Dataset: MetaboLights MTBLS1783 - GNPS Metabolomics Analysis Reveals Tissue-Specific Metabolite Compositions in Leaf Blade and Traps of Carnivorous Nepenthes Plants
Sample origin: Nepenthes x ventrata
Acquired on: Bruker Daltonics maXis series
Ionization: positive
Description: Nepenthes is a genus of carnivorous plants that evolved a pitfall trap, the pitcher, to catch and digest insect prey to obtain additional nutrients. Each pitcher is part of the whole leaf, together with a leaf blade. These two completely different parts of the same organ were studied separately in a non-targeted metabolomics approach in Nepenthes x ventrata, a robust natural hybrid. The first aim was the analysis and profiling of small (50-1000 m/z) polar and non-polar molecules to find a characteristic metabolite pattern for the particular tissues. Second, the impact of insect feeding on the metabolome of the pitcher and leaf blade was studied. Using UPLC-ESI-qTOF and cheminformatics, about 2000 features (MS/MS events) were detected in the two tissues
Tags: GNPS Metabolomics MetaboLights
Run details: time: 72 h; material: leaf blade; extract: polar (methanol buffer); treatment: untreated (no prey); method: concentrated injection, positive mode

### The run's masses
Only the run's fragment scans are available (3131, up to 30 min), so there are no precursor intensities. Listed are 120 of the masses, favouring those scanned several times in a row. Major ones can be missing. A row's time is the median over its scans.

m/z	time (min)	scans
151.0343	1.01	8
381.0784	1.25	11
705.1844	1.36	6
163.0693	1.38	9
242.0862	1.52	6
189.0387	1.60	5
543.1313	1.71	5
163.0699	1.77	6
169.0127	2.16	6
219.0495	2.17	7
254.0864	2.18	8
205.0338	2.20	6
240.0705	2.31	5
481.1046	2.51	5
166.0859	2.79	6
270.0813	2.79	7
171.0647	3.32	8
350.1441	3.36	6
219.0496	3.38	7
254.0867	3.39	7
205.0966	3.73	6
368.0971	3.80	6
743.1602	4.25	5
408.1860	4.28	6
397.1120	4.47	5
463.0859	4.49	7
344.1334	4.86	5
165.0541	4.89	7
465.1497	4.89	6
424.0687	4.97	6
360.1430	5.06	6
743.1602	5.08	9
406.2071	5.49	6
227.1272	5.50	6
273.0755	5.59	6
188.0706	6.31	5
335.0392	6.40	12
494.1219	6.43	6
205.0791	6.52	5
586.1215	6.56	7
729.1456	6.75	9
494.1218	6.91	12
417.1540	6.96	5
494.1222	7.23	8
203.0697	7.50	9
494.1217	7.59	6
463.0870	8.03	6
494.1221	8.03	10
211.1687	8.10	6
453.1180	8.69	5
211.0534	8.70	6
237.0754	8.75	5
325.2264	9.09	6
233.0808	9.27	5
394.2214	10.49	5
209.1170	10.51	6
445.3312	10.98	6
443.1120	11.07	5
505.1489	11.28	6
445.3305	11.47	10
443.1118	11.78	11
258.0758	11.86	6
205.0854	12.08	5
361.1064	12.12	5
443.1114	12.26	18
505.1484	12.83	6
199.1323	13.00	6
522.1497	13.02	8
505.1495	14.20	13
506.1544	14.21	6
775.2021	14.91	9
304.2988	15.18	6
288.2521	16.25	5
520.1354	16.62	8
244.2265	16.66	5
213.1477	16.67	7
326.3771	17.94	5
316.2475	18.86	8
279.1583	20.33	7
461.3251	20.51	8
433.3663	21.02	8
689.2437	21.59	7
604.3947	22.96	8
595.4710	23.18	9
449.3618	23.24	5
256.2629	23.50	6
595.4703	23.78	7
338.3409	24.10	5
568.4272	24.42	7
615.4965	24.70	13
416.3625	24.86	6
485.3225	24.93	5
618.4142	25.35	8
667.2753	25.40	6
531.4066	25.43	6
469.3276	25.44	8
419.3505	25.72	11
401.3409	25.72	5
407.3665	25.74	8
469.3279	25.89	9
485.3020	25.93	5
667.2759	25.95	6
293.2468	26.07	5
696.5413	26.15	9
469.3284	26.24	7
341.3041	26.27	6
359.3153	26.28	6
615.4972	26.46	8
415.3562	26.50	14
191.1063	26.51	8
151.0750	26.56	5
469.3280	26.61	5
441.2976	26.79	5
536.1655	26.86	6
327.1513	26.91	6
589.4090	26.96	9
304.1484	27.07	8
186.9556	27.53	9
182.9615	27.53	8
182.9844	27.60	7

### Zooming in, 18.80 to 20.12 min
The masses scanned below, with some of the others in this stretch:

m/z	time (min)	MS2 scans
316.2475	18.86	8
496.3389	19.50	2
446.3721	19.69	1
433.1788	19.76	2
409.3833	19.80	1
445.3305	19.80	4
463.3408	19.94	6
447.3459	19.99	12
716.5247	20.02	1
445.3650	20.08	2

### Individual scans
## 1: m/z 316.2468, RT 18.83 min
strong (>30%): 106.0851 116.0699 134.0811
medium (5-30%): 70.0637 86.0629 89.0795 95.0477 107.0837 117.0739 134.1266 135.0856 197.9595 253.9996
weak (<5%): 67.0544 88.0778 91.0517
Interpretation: The ion is C17H34NO4+. Confidence 0.98. Likely class: Fatty Acyls. This scan alone may not settle the call.
Peak formulas, by exact mass:
- m/z 134.0811 C5H12NO3+
- m/z 116.0699 C5H10NO2+
- m/z 106.0851 C4H12NO2+
- m/z 67.0544 C5H7+

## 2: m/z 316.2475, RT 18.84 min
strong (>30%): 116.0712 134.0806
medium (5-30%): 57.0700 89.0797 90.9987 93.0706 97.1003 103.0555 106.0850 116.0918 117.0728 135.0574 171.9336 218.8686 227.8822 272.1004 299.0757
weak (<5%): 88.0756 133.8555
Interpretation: The ion is C17H34NO4+. This scan alone may not settle the call. Confidence 0.96.
Peak formulas, by exact mass:
- m/z 134.0806 C5H12NO3+
- m/z 116.0712 C5H10NO2+
- m/z 106.0850 C4H12NO2+
- m/z 97.1003 C7H13+
- m/z 88.0756 C4H10NO+
- m/z 57.0700 C4H9+

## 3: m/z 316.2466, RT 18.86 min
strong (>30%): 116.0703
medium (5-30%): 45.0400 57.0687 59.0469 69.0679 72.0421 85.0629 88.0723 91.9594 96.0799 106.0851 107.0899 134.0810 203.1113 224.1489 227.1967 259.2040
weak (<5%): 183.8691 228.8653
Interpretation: The ion is C17H34NO4+. This scan alone may not settle the call. Confidence 0.96.
Peak formulas, by exact mass:
- m/z 134.0810 C5H12NO3+
- m/z 116.0703 C5H10NO2+
- m/z 106.0851 C4H12NO2+
- m/z 96.0799 C6H10N+

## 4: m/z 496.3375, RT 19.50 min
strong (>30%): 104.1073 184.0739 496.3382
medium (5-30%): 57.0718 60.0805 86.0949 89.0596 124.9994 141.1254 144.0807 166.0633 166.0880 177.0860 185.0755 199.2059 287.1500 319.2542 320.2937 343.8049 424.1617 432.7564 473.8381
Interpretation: Lipid: LPC 16:0 (C24H50NO7P, [M+H]+).
Peak formulas, by exact mass:
- m/z 496.3382 C24H51NO7P+ precursor
- m/z 320.2937 C21H38NO+
- m/z 199.2059 C13H27O+
- m/z 144.0807 C10H10N+
- m/z 124.9994 C2H6O4P+
- m/z 104.1073 C5H14NO+
- m/z 60.0805 C3H10N+

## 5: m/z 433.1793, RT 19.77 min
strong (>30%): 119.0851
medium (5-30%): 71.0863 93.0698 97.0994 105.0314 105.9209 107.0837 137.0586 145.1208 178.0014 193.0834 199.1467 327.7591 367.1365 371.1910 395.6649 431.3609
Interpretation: Fragments with one fitting formula: 119.0851 C9H11+, 93.0698 C7H9+. No formula scored well. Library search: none.

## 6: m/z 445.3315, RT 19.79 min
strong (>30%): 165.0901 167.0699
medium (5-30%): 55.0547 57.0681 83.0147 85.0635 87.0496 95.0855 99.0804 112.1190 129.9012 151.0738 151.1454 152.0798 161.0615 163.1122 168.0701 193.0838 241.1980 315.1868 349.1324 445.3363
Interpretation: Ion formula probably C28H45O4+. This scan alone may not settle the call. Confidence 0.90.
Peak formulas, by exact mass:
- m/z 167.0699 C9H11O3+
- m/z 165.0901 C10H13O2+
- m/z 99.0804 C6H11O+
- m/z 95.0855 C7H11+
- m/z 85.0635 C5H9O+
- m/z 55.0547 C4H7+

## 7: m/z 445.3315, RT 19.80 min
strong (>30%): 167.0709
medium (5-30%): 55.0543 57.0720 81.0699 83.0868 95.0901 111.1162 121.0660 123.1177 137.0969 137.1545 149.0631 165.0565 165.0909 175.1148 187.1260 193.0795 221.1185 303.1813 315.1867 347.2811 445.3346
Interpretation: The ion is C28H45O4+. This scan alone may not settle the call.

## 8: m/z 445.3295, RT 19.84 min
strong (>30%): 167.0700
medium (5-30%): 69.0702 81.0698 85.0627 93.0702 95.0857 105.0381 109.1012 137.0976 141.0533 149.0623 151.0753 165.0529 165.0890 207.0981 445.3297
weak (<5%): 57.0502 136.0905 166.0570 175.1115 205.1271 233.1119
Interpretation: Ion formula probably C28H45O4+. Confidence 0.85.
Peak formulas, by exact mass:
- m/z 445.3297 C28H45O4+ precursor
- m/z 175.1115 C12H15O+
- m/z 167.0700 C9H11O3+
- m/z 151.0753 C9H11O2+
- m/z 141.0533 C7H9O3+
- m/z 109.1012 C8H13+
- m/z 95.0857 C7H11+
- m/z 93.0702 C7H9+
- m/z 81.0698 C6H9+
- m/z 69.0702 C5H9+

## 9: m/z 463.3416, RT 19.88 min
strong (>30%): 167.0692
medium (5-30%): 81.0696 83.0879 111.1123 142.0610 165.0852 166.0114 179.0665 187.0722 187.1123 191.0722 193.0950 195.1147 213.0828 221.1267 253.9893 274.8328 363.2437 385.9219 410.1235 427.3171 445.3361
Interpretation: Ion formula probably C28H47O5+. Confidence 0.81.
Peak formulas, by exact mass:
- m/z 427.3171 C28H43O3+ (2 H2O lost)
- m/z 167.0692 C9H11O3+
- m/z 81.0696 C6H9+
Ranked candidates for C28H46O5 [M+H]+:
- Hippuristanol, CC1CC2(OC3CC4C5CCC6CC(O)CCC6(C)C5C(O)CC4(C)C3C2(C)O)OC1(C)C: 0.14
- other: 0.86

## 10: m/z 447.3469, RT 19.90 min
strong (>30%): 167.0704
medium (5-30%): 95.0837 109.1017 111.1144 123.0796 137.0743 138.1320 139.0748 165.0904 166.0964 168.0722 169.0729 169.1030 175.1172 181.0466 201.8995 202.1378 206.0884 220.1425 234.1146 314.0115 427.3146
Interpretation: Ion formula probably C28H47O4+. Confidence 0.58.
Peak formulas, by exact mass:
- m/z 167.0704 C9H11O3+
- m/z 165.0904 C10H13O2+
- m/z 139.0748 C8H11O2+
- m/z 123.0796 C8H11O+
- m/z 109.1017 C8H13+

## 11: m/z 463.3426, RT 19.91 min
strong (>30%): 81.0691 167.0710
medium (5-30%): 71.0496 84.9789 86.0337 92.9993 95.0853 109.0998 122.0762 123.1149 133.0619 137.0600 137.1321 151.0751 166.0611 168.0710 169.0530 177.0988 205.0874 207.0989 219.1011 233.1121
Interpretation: The ion is C28H47O5+. This scan alone may not settle the call.

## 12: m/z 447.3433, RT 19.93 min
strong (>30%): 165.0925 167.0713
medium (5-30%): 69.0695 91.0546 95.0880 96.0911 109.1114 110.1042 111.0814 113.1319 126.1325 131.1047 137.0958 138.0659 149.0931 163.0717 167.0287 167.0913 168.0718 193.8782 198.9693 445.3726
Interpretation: Ion formula probably C28H47O4+. This scan alone may not settle the call.

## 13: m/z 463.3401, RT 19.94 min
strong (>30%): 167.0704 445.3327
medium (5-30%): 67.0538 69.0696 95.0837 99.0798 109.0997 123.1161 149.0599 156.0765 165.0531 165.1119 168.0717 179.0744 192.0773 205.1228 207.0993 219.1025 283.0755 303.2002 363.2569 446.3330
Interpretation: The ion is C28H47O5+.

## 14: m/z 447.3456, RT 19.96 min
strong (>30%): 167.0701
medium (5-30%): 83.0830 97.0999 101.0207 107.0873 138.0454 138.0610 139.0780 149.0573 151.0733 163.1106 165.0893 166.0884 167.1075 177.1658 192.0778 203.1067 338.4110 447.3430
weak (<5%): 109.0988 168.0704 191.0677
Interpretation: Ion formula probably C28H47O4+. Confidence 0.84.
Peak formulas, by exact mass:
- m/z 447.3430 C28H47O4+ precursor
- m/z 203.1067 C13H15O2+
- m/z 167.0701 C9H11O3+
- m/z 163.1106 C11H15O+
- m/z 97.0999 C7H13+

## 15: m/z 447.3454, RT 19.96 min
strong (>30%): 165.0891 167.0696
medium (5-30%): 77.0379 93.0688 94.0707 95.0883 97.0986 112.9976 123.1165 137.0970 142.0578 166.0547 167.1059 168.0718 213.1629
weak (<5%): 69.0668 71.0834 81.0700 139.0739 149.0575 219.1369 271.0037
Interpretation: Ion formula probably C28H47O4+. Confidence 0.63.
Peak formulas, by exact mass:
- m/z 219.1369 C14H19O2+
- m/z 213.1629 C16H21+
- m/z 167.1059 C10H15O2+
- m/z 167.0696 C9H11O3+
- m/z 123.1165 C9H15+
- m/z 93.0688 C7H9+
- m/z 81.0700 C6H9+
- m/z 77.0379 C6H5+

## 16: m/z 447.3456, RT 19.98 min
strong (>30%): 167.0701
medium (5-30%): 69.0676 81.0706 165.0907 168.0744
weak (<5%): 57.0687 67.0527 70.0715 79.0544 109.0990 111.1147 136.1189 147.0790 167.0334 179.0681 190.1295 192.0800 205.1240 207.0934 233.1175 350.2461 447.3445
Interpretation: Ion formula probably C28H47O4+. Confidence 0.78.
Peak formulas, by exact mass:
- m/z 447.3445 C28H47O4+ precursor
- m/z 167.0701 C9H11O3+
- m/z 167.0334 C8H7O4+
- m/z 165.0907 C10H13O2+
- m/z 81.0706 C6H9+

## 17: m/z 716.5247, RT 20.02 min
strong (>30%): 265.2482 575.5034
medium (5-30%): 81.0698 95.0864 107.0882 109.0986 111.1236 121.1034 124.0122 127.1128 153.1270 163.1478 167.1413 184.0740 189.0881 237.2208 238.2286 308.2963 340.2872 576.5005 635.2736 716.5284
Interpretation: Ion formula probably C39H75NO8P+. Confidence 0.87. Likely class: Glycerophospholipids. This scan alone may not settle the call.
Peak formulas, by exact mass:
- m/z 716.5284 C39H75NO8P+ precursor
- m/z 575.5034 C37H67O4+
- m/z 237.2208 C16H29O+
- m/z 163.1478 C12H19+
- m/z 153.1270 C10H17O+
- m/z 81.0698 C6H9+

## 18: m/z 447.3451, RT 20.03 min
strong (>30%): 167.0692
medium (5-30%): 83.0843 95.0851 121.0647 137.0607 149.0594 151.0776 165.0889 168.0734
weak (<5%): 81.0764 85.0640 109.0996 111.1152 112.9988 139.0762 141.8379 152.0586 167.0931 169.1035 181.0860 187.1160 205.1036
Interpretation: Ion formula probably C28H47O4+. This scan alone may not settle the call. Confidence 0.80.
Peak formulas, by exact mass:
- m/z 167.0692 C9H11O3+
- m/z 149.0594 C9H9O2+
- m/z 121.0647 C8H9O+
- m/z 95.0851 C7H11+
- m/z 85.0640 C5H9O+
- m/z 83.0843 C6H11+

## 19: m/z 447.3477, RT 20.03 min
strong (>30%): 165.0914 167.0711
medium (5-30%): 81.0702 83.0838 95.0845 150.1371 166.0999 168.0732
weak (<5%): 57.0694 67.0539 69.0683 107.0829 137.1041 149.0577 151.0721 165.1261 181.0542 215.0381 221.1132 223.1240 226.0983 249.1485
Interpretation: Ion formula probably C28H47O4+. This scan alone may not settle the call.

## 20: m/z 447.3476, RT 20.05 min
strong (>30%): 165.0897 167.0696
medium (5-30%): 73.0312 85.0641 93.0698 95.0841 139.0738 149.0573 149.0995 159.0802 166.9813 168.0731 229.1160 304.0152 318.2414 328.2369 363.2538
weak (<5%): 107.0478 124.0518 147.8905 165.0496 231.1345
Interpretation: Ion formula probably C28H47O4+. This scan alone may not settle the call. Confidence 0.80.
Peak formulas, by exact mass:
- m/z 363.2538 C22H35O4+ (C6H12 lost)
- m/z 167.0696 C9H11O3+
- m/z 165.0897 C10H13O2+
- m/z 159.0802 C11H11O+
- m/z 107.0478 C7H7O+
- m/z 93.0698 C7H9+
- m/z 85.0641 C5H9O+

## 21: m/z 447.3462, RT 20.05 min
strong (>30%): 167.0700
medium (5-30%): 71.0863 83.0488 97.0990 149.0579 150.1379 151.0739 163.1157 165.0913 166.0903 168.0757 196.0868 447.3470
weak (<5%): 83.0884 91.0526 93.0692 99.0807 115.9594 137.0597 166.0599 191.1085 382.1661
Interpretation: Ion formula probably C28H47O4+. Confidence 0.82.
Peak formulas, by exact mass:
- m/z 447.3470 C28H47O4+ precursor
- m/z 167.0700 C9H11O3+
- m/z 165.0913 C10H13O2+
- m/z 151.0739 C9H11O2+
- m/z 137.0597 C8H9O2+
- m/z 99.0807 C6H11O+
- m/z 93.0692 C7H9+
- m/z 83.0488 C5H7O+

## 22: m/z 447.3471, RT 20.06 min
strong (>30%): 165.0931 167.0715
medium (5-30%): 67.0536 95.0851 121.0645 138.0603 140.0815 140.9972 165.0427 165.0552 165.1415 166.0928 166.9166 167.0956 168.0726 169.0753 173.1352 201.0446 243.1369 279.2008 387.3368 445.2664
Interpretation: Ion formula probably C28H47O4+. This scan alone may not settle the call.

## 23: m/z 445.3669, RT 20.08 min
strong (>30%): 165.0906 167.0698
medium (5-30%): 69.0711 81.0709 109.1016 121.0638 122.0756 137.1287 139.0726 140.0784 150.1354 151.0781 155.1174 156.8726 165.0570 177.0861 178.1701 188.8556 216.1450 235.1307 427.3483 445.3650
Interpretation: Ion formula probably C29H49O3+. Confidence 0.84. Likely class: Prenol lipids.
Peak formulas, by exact mass:
- m/z 445.3650 C29H49O3+ precursor
- m/z 167.0698 C9H11O3+
- m/z 165.0906 C10H13O2+
- m/z 121.0638 C8H9O+
- m/z 109.1016 C8H13+

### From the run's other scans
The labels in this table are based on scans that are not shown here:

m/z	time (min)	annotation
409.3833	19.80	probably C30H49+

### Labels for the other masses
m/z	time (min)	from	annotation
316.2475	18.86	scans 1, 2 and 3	probably C17H34NO4+
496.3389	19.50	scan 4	LPC 16:0, C24H50NO7P [M+H]+
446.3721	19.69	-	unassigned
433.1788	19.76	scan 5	unassigned
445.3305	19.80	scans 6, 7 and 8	tentatively C28H45O4+
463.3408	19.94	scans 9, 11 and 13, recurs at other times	tentatively C28H47O5+ (perhaps background, or a peak's tail)
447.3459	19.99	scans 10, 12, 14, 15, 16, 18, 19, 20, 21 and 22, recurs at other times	tentatively C28H47O4+ (perhaps background, or a peak's tail)
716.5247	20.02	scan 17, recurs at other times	tentatively C39H75NO8P+ (perhaps background, or a peak's tail)
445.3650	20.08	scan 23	tentatively C29H49O3+